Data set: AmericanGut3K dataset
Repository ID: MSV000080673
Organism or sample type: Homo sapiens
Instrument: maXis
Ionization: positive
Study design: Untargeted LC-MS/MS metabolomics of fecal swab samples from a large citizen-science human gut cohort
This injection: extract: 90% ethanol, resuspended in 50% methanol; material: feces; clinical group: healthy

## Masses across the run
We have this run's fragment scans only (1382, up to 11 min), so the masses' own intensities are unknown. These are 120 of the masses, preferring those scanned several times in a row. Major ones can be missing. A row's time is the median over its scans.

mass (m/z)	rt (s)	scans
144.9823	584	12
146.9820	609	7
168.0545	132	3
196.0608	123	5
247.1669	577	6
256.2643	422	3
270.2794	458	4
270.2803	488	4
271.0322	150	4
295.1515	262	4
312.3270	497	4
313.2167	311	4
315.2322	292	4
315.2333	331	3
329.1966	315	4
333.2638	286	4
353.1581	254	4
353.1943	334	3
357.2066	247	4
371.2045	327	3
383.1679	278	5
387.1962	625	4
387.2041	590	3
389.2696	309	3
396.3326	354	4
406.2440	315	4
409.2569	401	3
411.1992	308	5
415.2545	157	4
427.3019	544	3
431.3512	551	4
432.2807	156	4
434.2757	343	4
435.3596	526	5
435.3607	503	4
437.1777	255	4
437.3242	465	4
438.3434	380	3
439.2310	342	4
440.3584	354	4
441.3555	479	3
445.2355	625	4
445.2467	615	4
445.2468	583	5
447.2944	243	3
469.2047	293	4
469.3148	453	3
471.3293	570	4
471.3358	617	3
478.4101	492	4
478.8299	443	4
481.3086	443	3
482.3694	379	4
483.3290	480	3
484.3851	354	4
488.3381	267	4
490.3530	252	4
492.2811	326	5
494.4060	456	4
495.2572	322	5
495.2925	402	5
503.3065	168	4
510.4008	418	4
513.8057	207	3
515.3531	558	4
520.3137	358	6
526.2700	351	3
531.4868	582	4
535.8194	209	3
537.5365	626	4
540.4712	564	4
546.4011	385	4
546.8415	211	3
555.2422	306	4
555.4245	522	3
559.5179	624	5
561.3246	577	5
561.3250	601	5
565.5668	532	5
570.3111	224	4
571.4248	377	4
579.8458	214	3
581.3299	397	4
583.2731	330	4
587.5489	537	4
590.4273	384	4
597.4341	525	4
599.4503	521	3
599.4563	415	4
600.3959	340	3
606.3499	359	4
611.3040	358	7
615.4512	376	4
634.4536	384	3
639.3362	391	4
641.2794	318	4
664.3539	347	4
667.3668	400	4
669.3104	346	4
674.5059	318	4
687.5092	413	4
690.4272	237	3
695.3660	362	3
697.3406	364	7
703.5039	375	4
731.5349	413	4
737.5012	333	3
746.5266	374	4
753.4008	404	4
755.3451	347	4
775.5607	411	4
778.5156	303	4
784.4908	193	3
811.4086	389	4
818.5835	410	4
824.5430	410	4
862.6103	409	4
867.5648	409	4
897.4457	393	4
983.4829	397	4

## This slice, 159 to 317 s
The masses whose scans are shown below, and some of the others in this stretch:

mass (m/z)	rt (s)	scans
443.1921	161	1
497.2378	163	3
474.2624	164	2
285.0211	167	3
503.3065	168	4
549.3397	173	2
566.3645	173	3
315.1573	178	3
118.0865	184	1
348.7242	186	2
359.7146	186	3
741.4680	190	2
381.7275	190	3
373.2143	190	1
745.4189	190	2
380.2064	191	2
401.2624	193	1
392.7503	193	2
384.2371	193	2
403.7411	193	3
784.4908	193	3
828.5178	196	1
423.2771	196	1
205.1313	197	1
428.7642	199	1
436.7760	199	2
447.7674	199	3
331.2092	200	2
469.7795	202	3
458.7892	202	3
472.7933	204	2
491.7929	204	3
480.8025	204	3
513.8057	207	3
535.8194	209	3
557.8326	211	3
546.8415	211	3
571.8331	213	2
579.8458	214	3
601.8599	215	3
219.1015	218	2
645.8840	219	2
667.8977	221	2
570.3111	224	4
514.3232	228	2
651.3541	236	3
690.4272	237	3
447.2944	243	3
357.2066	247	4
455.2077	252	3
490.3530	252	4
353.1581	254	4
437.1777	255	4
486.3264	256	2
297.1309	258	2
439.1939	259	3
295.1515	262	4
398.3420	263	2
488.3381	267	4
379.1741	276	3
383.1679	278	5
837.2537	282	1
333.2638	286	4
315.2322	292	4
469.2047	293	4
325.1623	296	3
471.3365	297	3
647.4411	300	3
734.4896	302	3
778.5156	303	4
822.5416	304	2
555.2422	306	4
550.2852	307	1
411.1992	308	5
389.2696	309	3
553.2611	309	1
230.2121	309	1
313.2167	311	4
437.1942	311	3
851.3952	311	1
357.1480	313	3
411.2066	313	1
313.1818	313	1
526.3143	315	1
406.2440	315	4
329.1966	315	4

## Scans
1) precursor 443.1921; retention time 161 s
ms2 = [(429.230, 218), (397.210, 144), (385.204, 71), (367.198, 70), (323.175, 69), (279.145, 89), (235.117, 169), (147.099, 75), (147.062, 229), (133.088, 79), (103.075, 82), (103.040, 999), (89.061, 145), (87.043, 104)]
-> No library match. No confident formula. Small ions: 89.061 C4H9O2+, 87.043 C4H7O2+.

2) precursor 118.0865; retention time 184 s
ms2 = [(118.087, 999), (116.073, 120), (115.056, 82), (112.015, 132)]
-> Tentative composition C5H12NO2+.

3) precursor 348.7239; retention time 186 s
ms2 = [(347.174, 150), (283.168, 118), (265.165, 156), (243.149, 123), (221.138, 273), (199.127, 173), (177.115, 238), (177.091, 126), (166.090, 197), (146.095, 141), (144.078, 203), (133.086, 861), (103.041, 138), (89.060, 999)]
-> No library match. No confident formula. Small ions: 133.086 C6H13O3+, 89.060 C4H9O2+.

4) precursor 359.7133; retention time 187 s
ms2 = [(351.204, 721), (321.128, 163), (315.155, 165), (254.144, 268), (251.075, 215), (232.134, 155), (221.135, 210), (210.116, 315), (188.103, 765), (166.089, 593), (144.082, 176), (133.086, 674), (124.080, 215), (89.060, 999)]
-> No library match. No confident formula. Small ions: 133.086 C6H13O3+, 89.060 C4H9O2+.

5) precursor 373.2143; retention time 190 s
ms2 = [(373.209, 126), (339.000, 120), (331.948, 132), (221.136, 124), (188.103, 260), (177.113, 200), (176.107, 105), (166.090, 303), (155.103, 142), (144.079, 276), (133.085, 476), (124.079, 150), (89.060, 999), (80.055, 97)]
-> Reads as magnesium adduct ion (MgC11H33N4O8+).

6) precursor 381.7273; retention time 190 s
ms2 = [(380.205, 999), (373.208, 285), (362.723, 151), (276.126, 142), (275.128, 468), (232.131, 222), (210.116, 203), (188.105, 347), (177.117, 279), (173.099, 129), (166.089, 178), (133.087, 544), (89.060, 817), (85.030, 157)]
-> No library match. No confident formula. Small ions: 133.087 C6H13O3+, 89.060 C4H9O2+.

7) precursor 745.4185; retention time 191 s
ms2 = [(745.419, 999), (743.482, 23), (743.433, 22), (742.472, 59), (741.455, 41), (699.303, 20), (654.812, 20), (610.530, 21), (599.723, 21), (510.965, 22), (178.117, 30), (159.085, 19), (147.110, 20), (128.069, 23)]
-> Tentative composition C32H66NaO17+. A better scan would help confirm this.

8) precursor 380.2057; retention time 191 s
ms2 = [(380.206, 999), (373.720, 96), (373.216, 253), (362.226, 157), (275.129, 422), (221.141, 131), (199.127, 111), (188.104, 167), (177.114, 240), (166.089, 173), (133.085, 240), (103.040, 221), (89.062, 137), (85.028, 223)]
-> Tentative composition C20H30NO6+. A better scan would help confirm this.

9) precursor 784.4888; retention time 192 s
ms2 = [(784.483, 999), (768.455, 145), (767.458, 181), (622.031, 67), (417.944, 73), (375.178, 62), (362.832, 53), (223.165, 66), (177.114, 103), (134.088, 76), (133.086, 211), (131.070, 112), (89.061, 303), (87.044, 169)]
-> Tentative composition C34H74NO18+.

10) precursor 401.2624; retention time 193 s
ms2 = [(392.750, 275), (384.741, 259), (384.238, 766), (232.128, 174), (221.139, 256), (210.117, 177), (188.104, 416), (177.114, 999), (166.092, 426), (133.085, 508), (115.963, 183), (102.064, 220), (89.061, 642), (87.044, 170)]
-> Tentative composition C20H37N2O6+. A better scan would help confirm this.

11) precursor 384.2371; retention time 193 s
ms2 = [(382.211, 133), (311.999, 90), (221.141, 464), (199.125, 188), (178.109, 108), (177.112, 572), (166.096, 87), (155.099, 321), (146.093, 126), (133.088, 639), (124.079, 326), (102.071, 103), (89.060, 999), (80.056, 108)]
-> C20H34NO6+; most likely C20H33NO6 as [M+H]+. No structure assigned. A better scan would help confirm this.
Peaks:
89.060: C4H9O2+
133.088: C9H11N+•
177.112: C8H17O4+
221.141: C13H19NO2+•

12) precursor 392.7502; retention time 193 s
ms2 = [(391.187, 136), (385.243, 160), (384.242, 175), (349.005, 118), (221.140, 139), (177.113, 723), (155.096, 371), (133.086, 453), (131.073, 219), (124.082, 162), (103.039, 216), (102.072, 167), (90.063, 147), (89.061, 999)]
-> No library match. No confident formula. Small ions: 133.086 C6H13O3+, 103.039 C4H7O3+.

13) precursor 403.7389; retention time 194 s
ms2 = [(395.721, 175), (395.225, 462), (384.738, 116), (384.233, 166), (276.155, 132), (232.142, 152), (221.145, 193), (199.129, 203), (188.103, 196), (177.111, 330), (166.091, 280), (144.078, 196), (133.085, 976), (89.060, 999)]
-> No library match. No confident formula. Small ions: 89.060 C4H9O2+.

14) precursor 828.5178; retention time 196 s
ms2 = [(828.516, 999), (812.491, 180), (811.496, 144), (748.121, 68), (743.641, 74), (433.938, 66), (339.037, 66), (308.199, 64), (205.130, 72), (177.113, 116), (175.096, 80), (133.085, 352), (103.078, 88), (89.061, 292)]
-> Tentative composition C36H78NO19+. A better scan would help confirm this.

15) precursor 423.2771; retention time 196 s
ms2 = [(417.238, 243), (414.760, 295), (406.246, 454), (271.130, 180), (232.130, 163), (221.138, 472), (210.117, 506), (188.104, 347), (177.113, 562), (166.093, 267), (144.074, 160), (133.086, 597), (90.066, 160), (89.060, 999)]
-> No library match. No confident formula. Small ions: 133.086 C6H13O3+, 89.060 C4H9O2+.

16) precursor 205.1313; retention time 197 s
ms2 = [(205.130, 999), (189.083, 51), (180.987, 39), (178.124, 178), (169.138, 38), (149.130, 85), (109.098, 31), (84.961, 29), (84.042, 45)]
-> Composition C10H18N2NaO+; not identified further. A better scan would help confirm this.

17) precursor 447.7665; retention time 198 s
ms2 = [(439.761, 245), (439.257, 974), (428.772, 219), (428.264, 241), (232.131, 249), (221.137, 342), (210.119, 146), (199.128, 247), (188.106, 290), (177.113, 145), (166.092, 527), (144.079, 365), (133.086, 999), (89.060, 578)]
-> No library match. No confident formula. Small ions: 133.086 C6H13O3+, 89.060 C4H9O2+.

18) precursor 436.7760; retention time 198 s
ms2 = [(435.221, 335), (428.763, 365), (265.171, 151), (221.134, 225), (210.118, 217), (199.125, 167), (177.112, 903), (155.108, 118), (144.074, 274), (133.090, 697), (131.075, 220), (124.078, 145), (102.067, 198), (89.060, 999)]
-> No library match. No confident formula. Small ions: 89.060 C4H9O2+.

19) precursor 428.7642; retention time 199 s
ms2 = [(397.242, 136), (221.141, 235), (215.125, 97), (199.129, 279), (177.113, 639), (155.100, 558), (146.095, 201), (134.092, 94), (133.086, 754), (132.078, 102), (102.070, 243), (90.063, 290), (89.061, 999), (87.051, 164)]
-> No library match. No confident formula. Small ions: 133.086 C6H13O3+.

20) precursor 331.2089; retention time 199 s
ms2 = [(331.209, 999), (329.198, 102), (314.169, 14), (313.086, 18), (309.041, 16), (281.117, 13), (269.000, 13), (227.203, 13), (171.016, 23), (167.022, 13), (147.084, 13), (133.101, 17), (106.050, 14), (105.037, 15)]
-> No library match. No confident formula. Small ions: 133.101 C10H13+, 106.050 C3H8NO3+.

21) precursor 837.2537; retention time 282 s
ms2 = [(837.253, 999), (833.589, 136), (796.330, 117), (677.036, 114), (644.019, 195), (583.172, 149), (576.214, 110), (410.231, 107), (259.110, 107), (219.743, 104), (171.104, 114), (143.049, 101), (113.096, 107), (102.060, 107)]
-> Tentative composition C40H46NaO18+. This ion alone may not settle the call.

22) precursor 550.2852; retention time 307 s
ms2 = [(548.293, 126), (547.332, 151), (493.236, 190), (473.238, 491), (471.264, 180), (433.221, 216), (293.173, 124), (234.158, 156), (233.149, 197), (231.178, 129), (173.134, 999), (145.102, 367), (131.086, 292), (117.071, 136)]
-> Tentative composition C25H44NO12+. A better scan would help confirm this.

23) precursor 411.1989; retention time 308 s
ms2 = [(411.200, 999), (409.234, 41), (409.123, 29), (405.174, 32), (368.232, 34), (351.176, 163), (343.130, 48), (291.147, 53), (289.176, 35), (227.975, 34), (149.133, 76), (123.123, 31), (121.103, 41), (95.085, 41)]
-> Tentative composition C19H32NaO8+.

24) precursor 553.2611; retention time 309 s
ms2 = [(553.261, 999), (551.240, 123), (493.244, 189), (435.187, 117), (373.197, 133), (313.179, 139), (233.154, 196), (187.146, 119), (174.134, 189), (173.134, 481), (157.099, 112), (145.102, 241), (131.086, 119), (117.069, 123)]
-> Tentative composition C26H42NaO11+.
Peaks:
117.069: C9H9+
131.086: C10H11+
145.102: C11H13+
233.154: C15H21O2+
313.179: C18H26NaO3+
373.197: C20H30NaO5+
435.187: C19H31O11+
493.244: C26H37O9+
553.261: C26H42NaO11+ (precursor)

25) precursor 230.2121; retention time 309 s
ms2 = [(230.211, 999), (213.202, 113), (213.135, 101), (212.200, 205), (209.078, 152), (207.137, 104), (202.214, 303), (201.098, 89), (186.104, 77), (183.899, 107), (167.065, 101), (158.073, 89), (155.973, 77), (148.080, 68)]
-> Tentative composition C13H28NO2+.

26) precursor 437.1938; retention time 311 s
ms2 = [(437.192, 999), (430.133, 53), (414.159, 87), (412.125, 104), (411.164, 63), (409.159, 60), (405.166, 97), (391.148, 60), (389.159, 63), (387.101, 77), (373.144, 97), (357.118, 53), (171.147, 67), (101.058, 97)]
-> Tentative composition C24H30NaO6+. A better scan would help confirm this.

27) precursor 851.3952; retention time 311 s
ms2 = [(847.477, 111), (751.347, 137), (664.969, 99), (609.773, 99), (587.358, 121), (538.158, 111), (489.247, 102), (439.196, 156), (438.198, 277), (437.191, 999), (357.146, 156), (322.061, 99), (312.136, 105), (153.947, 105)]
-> Tentative composition C48H60NaO12+. A better scan would help confirm this.
Peaks:
312.136: C19H20O4+•

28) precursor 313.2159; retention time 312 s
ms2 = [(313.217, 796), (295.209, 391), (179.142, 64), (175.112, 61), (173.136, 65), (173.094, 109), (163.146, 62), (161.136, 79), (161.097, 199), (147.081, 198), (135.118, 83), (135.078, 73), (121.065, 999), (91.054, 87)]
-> C21H29O2+; most likely C21H28O2 as [M+H]+. No structure assigned.
Structure candidates for C21H28O2 [M+H]+, most likely first:
Delta(1)-progesterone, CC(=O)C1CCC2C3CCC4=CC(=O)C=CC4(C)C3CCC12C (48%)
CCCC12CCC3C(CCC4=CC(=O)C=CC43C)C1CCC2=O (5%)
18-hydroxypregna-1,4,20-trien-3-one, C=CC1CCC2C3CCC4=CC(=O)C=CC4(C)C3CCC12CO (5%)
none of these (42%)
Peaks:
91.054: C7H7+
121.065: C8H9O+
147.081: C10H11O+
161.097: C11H13O+
175.112: C12H15O+
179.142: C12H19O+
313.217: C21H29O2+ (precursor)

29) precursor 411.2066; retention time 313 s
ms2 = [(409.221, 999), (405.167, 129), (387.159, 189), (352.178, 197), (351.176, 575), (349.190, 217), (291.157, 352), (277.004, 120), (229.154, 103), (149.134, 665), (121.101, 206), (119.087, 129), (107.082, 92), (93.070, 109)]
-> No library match. No confident formula. Small ions: 121.101 C9H13+, 93.070 C7H9+.

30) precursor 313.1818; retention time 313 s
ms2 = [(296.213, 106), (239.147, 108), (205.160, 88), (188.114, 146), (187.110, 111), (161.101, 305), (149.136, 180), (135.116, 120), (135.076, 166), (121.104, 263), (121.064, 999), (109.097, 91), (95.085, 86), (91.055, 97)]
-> Tentative composition C17H29O3S+. A better scan would help confirm this.

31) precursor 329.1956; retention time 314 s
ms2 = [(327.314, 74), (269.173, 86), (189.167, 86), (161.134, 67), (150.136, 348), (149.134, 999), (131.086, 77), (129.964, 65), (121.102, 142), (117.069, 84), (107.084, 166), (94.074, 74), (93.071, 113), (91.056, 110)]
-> Composition C17H29O6+; not identified further. A better scan would help confirm this. Some main peaks are unassigned, so the spectrum may be mixed.

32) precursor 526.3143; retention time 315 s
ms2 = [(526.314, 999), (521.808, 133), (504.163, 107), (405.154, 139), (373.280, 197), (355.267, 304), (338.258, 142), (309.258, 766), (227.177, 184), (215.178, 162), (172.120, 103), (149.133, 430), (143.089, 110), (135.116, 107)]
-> Tentative composition C31H44NO6+. A better scan would help confirm this.

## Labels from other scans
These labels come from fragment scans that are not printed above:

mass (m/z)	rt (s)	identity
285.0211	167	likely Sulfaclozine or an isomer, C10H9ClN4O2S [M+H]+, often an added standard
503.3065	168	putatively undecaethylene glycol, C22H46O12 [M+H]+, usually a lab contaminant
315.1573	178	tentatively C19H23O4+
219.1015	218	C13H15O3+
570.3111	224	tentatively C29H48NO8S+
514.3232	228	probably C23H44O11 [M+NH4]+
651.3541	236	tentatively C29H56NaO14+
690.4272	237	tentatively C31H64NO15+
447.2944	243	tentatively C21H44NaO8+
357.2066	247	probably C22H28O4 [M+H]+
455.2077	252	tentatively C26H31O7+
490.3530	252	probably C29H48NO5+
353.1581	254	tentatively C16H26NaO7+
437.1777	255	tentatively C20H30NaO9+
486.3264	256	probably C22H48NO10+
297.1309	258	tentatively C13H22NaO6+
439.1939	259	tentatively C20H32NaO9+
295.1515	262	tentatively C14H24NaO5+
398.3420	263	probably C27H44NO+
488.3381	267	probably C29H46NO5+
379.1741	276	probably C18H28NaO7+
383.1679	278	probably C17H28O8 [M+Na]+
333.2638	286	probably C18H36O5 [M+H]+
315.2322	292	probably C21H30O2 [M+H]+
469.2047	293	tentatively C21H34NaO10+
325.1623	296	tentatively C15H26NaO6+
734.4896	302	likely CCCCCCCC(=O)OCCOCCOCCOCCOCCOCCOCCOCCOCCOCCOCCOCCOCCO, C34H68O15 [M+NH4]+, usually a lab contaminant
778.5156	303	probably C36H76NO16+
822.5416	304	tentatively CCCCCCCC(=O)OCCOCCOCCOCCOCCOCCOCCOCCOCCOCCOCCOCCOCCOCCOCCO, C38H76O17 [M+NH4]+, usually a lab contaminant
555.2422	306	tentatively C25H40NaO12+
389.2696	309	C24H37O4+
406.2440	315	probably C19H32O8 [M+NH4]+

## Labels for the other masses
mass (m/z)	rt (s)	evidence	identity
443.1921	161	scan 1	not assigned
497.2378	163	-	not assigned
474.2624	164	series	likely an ethoxylated polymer, one of a series with steps of C2H4O
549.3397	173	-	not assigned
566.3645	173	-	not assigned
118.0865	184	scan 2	tentatively C5H12NO2+
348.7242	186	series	likely an ethoxylated polymer, one of a series with steps of C2H4O
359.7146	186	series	likely an ethoxylated polymer, one of a series with steps of C2H4O
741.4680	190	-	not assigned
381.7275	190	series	likely an ethoxylated polymer, one of a series with steps of C2H4O
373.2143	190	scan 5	probably a magnesium adduct ion
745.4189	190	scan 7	tentatively C32H66NaO17+
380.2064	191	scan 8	tentatively C20H30NO6+
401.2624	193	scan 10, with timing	probably [M+NH4]+ of the molecule that gives 384.2371 (C20H33NO6)
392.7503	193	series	likely an ethoxylated polymer, one of a series with steps of C2H4O
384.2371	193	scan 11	probably C20H33NO6 [M+H]+
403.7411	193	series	likely an ethoxylated polymer, one of a series with steps of C2H4O
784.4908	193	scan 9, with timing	tentatively C34H74NO18+, though it may just be [2M+NH4]+ of the molecule that gives 384.2371 (C20H33NO6)
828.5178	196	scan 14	tentatively C36H78NO19+
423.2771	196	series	likely an ethoxylated polymer, one of a series with steps of C2H4O
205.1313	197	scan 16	probably C10H18N2NaO+
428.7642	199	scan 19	not assigned
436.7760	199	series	likely an ethoxylated polymer, one of a series with steps of C2H4O
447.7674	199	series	likely an ethoxylated polymer, one of a series with steps of C2H4O
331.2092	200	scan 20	not assigned
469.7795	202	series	likely an ethoxylated polymer, one of a series with steps of C2H4O
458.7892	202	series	likely an ethoxylated polymer, one of a series with steps of C2H4O
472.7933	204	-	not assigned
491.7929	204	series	likely an ethoxylated polymer, one of a series with steps of C2H4O
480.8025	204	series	likely an ethoxylated polymer, one of a series with steps of C2H4O
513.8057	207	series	likely an ethoxylated polymer, one of a series with steps of C2H4O
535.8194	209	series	likely an ethoxylated polymer, one of a series with steps of C2H4O
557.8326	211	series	likely an ethoxylated polymer, one of a series with steps of C2H4O
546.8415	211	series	likely an ethoxylated polymer, one of a series with steps of C2H4O
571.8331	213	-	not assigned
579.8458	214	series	likely an ethoxylated polymer, one of a series with steps of C2H4O
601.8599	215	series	likely an ethoxylated polymer, one of a series with steps of C2H4O
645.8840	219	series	likely an ethoxylated polymer, one of a series with steps of C2H4O
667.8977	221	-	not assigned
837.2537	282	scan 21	tentatively C40H46NaO18+
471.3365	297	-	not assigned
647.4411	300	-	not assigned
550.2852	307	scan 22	tentatively C25H44NO12+
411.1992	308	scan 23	tentatively C19H32NaO8+
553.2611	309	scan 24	tentatively C26H42NaO11+
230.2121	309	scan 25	tentatively C13H28NO2+
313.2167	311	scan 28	probably C21H28O2 [M+H]+
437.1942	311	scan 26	tentatively C24H30NaO6+
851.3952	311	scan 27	tentatively C48H60NaO12+
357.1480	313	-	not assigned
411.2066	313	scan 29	not assigned
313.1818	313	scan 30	tentatively C17H29O3S+
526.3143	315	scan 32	tentatively C31H44NO6+
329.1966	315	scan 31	probably C17H29O6+ (the spectrum may be mixed)

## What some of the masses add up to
- At 193 s, 2 masses probably come from one molecule, C20H33NO6: 384.2371 [M+H]+ and 401.2624 [M+NH4]+.